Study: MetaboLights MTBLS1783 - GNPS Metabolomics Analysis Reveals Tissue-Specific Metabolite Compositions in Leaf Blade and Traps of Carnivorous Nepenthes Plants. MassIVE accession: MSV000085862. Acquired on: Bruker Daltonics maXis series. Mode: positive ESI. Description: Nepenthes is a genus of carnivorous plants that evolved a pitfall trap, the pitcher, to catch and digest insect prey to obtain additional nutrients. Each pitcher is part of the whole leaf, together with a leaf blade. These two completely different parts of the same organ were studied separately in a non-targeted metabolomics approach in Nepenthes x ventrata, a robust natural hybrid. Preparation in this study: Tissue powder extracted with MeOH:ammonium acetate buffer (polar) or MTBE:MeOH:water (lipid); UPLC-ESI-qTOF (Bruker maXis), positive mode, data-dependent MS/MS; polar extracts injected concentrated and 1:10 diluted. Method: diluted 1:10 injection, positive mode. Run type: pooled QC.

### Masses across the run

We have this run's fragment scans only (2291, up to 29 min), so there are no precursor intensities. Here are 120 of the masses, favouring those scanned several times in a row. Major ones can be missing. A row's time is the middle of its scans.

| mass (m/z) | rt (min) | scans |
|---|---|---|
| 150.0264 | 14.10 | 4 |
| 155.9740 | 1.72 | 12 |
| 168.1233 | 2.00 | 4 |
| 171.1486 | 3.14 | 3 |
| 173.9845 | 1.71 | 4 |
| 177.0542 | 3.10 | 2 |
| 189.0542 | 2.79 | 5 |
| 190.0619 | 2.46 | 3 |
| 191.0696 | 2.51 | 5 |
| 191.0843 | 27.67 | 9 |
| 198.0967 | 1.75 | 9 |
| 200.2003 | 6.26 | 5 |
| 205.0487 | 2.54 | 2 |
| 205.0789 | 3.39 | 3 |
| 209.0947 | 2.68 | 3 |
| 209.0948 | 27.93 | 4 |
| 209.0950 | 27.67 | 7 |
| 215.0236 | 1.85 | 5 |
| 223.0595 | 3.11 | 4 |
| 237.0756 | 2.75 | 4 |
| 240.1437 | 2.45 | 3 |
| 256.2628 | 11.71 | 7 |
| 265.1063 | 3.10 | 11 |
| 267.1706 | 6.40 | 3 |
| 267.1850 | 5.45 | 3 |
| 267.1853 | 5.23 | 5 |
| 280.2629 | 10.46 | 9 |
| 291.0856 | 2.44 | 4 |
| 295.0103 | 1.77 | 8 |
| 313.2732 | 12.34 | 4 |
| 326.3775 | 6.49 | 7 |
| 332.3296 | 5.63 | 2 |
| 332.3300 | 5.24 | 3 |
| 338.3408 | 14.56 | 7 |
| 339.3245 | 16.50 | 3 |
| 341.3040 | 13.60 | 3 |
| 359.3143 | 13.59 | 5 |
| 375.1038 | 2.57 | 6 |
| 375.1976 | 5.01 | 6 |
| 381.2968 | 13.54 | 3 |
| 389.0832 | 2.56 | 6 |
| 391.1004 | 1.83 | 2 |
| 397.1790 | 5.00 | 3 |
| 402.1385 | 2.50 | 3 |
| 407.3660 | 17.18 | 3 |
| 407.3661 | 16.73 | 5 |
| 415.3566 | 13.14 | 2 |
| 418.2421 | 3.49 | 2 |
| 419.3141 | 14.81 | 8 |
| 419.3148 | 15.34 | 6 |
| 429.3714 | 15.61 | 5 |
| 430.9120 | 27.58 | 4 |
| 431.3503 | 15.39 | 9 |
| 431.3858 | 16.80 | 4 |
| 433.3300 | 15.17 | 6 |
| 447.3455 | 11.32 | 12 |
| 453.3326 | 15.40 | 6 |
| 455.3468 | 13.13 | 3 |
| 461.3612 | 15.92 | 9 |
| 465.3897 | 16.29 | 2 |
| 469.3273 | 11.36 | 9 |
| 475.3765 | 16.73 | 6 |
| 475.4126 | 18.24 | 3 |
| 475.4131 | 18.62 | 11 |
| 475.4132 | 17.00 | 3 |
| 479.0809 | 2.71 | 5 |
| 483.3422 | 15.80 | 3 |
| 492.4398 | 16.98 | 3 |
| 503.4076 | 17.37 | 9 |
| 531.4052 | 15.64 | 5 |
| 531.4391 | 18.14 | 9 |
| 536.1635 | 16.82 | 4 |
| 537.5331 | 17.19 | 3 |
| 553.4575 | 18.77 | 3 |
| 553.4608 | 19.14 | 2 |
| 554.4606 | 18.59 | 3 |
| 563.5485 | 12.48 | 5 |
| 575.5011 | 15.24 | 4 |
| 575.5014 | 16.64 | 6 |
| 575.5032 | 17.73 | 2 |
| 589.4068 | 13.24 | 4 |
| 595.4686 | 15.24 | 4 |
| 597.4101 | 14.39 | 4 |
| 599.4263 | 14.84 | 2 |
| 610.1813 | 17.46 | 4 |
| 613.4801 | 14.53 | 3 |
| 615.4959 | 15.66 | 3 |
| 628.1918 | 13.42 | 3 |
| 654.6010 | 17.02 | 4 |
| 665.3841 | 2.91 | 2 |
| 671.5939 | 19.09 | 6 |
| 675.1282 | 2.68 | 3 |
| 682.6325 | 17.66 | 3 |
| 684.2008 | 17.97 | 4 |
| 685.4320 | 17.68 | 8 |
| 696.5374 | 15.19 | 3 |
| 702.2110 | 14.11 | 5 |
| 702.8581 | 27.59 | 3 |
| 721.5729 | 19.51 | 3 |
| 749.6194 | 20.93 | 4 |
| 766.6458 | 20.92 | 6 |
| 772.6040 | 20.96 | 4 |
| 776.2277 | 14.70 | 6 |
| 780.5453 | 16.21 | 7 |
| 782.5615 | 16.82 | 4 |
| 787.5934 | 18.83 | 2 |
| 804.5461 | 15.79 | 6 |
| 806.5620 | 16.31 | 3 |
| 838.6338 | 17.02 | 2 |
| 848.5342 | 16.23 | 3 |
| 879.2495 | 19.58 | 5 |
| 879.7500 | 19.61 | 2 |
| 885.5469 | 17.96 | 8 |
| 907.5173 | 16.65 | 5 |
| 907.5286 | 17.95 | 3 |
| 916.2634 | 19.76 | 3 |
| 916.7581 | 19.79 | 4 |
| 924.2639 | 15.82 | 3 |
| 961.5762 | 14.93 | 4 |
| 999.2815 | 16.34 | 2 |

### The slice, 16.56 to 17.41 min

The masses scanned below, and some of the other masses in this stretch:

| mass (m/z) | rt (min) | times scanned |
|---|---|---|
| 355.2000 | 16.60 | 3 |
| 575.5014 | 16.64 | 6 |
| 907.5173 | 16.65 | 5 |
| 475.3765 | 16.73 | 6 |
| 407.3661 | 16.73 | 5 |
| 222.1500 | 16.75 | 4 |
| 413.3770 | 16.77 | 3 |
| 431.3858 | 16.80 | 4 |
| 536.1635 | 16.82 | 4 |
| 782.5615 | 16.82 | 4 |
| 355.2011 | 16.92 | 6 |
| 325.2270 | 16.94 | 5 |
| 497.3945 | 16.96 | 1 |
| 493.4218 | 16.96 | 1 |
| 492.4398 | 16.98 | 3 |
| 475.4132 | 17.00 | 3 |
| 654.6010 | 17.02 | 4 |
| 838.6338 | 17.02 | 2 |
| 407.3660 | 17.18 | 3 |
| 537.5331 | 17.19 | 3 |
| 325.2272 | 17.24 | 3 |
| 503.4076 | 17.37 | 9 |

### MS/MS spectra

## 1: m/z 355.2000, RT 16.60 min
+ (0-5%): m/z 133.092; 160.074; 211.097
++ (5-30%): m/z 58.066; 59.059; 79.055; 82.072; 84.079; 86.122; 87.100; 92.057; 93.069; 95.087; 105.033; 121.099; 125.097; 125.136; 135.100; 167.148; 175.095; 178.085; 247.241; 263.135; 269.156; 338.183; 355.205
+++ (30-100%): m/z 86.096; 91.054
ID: Tentative composition C21H27N2O3+. This scan alone may not settle the call. Estimated probability 0.81.
Peak assignments: m/z 58.066 C3H8N+; m/z 79.055 C6H7+; m/z 86.096 C5H12N+; m/z 91.054 C7H7+; m/z 93.069 C7H9+; m/z 105.033 C7H5O+; m/z 125.097 C8H13O+; m/z 355.205 precursor

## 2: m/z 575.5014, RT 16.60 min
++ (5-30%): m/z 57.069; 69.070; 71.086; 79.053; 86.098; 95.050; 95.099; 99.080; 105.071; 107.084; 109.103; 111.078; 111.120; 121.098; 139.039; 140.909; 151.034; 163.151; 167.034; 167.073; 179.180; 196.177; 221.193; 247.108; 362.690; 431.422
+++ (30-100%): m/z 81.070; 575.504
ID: Low-mass fragments fit 139.039 C7H7O3+, 99.080 C6H11O+, 95.050 C6H7O+, 81.070 C6H9+, 71.086 C5H11+, 69.070 C5H9+, 57.069 C4H9+. No formula scored well. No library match.

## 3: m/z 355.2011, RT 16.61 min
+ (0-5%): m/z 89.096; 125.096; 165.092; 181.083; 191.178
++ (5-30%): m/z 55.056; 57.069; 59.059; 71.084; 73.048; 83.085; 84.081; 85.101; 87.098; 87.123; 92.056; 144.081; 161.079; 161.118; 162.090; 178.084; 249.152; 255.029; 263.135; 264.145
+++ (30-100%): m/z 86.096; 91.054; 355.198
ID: Tentative composition C21H27N2O3+. This scan alone may not settle the call. Estimated probability 0.79.
Peak assignments: m/z 57.069 C4H9+; m/z 83.085 C6H11+; m/z 84.081 C5H10N+; m/z 85.101 C6H13+; m/z 86.096 C5H12N+; m/z 89.096 C5H13O+; m/z 91.054 C7H7+; m/z 125.096 C8H13O+; m/z 144.081 C10H10N+; m/z 161.118 C8H17O3+; m/z 355.198 precursor

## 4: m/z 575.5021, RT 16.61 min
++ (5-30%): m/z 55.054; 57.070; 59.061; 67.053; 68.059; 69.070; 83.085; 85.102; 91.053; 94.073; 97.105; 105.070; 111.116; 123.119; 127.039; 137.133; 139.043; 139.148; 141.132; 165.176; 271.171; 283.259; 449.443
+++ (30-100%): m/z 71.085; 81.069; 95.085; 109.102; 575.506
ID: Tentative composition C37H67O4+. Estimated probability 0.80.
Peak assignments: m/z 55.054 C4H7+; m/z 57.070 C4H9+; m/z 69.070 C5H9+; m/z 71.085 C5H11+; m/z 83.085 C6H11+; m/z 85.102 C6H13+; m/z 95.085 C7H11+; m/z 105.070 C8H9+; m/z 109.102 C8H13+; m/z 111.116 C8H15+; m/z 127.039 C6H7O3+; m/z 137.133 C10H17+; m/z 139.148 C10H19+; m/z 271.171 C18H23O2+; m/z 575.506 precursor

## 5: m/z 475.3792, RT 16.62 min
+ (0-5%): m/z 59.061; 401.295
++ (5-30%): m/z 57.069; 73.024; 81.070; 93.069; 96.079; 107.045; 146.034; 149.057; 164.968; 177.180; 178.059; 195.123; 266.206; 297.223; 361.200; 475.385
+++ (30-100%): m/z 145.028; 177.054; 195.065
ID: Low-mass fragments fit 81.070 C6H9+, 57.069 C4H9+. No formula scored well. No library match.

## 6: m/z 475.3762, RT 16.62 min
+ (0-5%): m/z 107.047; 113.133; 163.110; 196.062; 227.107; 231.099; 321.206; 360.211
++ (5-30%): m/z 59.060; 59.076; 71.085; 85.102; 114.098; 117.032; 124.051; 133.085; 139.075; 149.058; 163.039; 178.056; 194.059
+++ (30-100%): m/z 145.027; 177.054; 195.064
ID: Low-mass fragments fit 71.085 C5H11+, 59.060 C2H7N2+. No formula scored well. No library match.

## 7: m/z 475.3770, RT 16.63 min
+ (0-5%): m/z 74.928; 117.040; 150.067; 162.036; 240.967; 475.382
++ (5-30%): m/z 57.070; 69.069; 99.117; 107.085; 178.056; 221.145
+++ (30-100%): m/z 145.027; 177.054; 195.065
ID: [M+H]+ of C30H50O4; a weak lead is icosyl (E)-3-(4-hydroxy-3-methoxyphenyl)prop-2-enoate, CCCCCCCCCCCCCCCCCCCCOC(=O)C=Cc1ccc(O)c(OC)c1 or something close to it. Estimated probability 0.64. Class: Cinnamic acids and derivatives.
Peak assignments: m/z 57.070 C4H9+; m/z 69.069 C5H9+; m/z 99.117 C7H15+; m/z 107.085 C8H11+; m/z 177.054 C10H9O3+; m/z 195.065 C10H11O4+; m/z 475.382 precursor

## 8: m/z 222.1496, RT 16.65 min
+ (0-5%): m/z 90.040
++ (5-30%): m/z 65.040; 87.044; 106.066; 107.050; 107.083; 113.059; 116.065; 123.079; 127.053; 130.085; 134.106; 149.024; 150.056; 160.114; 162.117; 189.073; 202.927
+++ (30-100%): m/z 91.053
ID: Low-mass fragments fit 107.050 C7H7O+, 87.044 C4H7O2+. No formula scored well. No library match.

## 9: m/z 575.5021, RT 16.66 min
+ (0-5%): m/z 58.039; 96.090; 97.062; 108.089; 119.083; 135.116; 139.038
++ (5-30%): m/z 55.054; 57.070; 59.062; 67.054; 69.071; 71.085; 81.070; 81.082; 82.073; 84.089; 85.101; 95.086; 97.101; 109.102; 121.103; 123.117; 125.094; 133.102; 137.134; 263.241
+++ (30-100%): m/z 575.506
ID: C37H67O4+; most likely C37H68O5 as [M+H-H2O]+. No structure assigned. Estimated probability 0.88. Class: Glycerolipids.
Peak assignments: m/z 55.054 C4H7+; m/z 57.070 C4H9+; m/z 67.054 C5H7+; m/z 69.071 C5H9+; m/z 71.085 C5H11+; m/z 81.070 C6H9+; m/z 85.101 C6H13+; m/z 95.086 C7H11+; m/z 97.101 C7H13+; m/z 109.102 C8H13+; m/z 123.117 C9H15+; m/z 135.116 C10H15+; m/z 139.038 C7H7O3+; m/z 575.506 precursor

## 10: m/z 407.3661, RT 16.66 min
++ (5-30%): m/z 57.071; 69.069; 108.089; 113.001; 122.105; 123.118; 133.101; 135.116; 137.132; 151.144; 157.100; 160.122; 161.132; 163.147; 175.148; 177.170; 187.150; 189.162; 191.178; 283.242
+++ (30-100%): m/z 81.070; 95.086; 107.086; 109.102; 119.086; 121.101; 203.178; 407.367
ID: Tentative composition C30H47+.

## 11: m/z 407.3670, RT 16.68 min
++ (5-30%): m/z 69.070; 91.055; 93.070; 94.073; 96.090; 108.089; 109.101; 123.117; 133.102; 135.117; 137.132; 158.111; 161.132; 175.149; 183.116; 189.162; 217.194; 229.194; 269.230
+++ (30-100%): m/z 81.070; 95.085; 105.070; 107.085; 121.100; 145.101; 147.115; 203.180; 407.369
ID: The ion is C30H47+. This scan alone may not settle the call. Estimated probability 0.93.
Peak assignments: m/z 69.070 C5H9+; m/z 81.070 C6H9+; m/z 93.070 C7H9+; m/z 95.085 C7H11+; m/z 105.070 C8H9+; m/z 107.085 C8H11+; m/z 109.101 C8H13+; m/z 121.100 C9H13+; m/z 123.117 C9H15+; m/z 133.102 C10H13+; m/z 135.117 C10H15+; m/z 137.132 C10H17+; m/z 145.101 C11H13+; m/z 161.132 C12H17+; m/z 175.149 C13H19+; m/z 183.116 C14H15+; m/z 203.180 C15H23+; m/z 229.194 C17H25+; m/z 407.369 precursor

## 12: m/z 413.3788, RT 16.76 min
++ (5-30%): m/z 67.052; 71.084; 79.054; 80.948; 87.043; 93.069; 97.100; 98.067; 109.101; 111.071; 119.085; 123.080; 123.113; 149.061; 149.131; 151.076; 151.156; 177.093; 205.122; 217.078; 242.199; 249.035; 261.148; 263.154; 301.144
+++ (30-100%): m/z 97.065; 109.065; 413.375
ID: Low-mass fragments fit 151.076 C9H11O2+, 119.085 C9H11+, 109.101 C8H13+, 109.065 C7H9O+, 97.065 C6H9O+, 93.069 C7H9+, 87.043 C4H7O2+, 79.054 C6H7+. No formula scored well. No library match.

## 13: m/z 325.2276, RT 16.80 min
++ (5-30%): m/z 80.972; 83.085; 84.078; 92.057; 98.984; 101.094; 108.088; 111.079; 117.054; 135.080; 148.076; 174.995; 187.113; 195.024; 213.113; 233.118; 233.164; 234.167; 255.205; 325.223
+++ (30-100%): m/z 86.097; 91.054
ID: Likely Denatonium, CC[N+](CC)(CC(=O)Nc1c(C)cccc1C)Cc1ccccc1 (C21H29N2O, [M]+). This scan alone may not settle the call. Estimated probability 0.77.
Possible structures for C21H29N2O [M]+ (probability): Denatonium, CC[N+](CC)(CC(=O)Nc1c(C)cccc1C)Cc1ccccc1, p=0.77; none of these, p=0.23
Peak assignments: m/z 83.085 C6H11+; m/z 86.097 C5H12N+; m/z 91.054 C7H7+ benzyl/tropylium; m/z 135.080 C9H11O+; m/z 148.076 C9H10NO+ (piece *C(=O)Nc1c(C)cccc1C); m/z 233.164 C14H21N2O+ (C7H8 lost)

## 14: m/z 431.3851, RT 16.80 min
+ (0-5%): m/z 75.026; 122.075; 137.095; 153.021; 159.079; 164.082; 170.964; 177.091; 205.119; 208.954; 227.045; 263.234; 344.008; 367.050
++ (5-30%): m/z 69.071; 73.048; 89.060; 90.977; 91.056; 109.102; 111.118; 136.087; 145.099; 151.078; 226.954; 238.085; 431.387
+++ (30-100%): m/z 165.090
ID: The ion is C29H51O2+. This scan alone may not settle the call.

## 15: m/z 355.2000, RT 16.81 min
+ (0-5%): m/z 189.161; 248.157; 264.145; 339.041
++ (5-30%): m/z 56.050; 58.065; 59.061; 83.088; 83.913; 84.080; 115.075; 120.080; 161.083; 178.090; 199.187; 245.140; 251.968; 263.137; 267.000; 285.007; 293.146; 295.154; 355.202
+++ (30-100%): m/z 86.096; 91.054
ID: Low-mass fragments fit 120.080 C8H10N+, 115.075 C6H11O2+, 91.054 C7H7+, 59.061 C2H7N2+, 58.065 C3H8N+, 56.050 C3H6N+. Often a marker: 91.054 (benzyl or tropylium); isomers are possible. No formula scored well. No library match.

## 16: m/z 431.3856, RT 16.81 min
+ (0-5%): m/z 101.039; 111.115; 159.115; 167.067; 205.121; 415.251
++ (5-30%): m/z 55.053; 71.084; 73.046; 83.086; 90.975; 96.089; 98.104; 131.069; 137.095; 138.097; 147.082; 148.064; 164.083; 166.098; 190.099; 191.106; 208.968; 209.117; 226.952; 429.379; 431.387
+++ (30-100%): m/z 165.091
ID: Tentative composition C29H51O2+. Estimated probability 0.79.
Peak assignments: m/z 55.053 C4H7+; m/z 83.086 C6H11+; m/z 101.039 C8H5+; m/z 164.083 C10H12O2+•; m/z 165.091 C10H13O2+; m/z 191.106 C12H15O2+; m/z 431.387 precursor

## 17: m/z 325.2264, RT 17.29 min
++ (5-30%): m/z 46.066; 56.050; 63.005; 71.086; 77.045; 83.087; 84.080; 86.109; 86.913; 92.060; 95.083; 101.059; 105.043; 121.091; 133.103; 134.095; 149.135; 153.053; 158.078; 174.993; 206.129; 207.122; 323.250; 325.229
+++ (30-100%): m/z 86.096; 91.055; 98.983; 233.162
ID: The ion is C21H29N2O+. Estimated probability 1.00.
Peak assignments: m/z 46.066 C2H8N+; m/z 56.050 C3H6N+; m/z 71.086 C5H11+; m/z 86.096 C5H12N+; m/z 91.055 C7H7+; m/z 325.229 precursor

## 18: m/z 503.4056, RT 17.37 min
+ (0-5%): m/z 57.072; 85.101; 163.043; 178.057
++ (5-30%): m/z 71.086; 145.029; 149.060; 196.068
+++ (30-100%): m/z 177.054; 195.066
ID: The ion is C32H55O4+. Estimated probability 0.96. Class: Cinnamic acids and derivatives.
Peak assignments: m/z 71.086 C5H11+; m/z 85.101 C6H13+; m/z 145.029 C9H5O2+; m/z 149.060 C9H9O2+; m/z 177.054 C10H9O3+; m/z 195.066 C10H11O4+

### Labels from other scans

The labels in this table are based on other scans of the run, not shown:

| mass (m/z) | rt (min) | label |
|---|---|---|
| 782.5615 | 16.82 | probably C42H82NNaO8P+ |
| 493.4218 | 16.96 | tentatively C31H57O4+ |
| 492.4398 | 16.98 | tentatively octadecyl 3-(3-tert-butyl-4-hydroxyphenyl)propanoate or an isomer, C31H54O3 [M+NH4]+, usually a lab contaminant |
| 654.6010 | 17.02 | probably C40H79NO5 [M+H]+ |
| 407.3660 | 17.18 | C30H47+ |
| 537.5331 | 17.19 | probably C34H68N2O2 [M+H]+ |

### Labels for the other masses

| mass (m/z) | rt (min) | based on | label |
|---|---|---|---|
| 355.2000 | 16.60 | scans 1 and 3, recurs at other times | tentatively C21H27N2O3+ (perhaps background, or a peak's tail) |
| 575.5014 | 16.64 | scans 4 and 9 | probably C37H68O5 [M+H-H2O]+ |
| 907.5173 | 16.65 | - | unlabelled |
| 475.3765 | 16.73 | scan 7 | tentatively icosyl (E)-3-(4-hydroxy-3-methoxyphenyl)prop-2-enoate or an isomer, C30H50O4 [M+H]+ |
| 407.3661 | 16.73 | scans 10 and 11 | tentatively C30H47+ |
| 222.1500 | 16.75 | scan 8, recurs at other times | unlabelled (perhaps background, or a peak's tail) |
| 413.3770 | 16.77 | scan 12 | unlabelled |
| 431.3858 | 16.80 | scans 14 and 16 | probably C29H51O2+ |
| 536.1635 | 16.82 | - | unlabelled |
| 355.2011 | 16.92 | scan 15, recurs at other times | unlabelled (perhaps background, or a peak's tail) |
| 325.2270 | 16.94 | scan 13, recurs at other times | likely Denatonium, C21H29N2O [M]+, usually a lab contaminant (perhaps background, or a peak's tail) |
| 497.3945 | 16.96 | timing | probably [M+Na]+ of the molecule that gives 492.4398 (C31H54O3), usually a lab contaminant |
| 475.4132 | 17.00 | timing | probably [M+H]+ of the molecule that gives 492.4398 (C31H54O3), usually a lab contaminant |
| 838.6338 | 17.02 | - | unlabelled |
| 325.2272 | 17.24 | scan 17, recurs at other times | C21H29N2O+ (perhaps background, or a peak's tail) |
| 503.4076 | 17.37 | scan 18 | C32H55O4+ |

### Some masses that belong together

- At 16.98 min, 3 masses probably come from one molecule, tentatively octadecyl 3-(3-tert-butyl-4-hydroxyphenyl)propanoate or an isomer (C31H54O3), usually a lab contaminant: 492.4398 [M+NH4]+, 475.4132 [M+H]+ and 497.3945 [M+Na]+.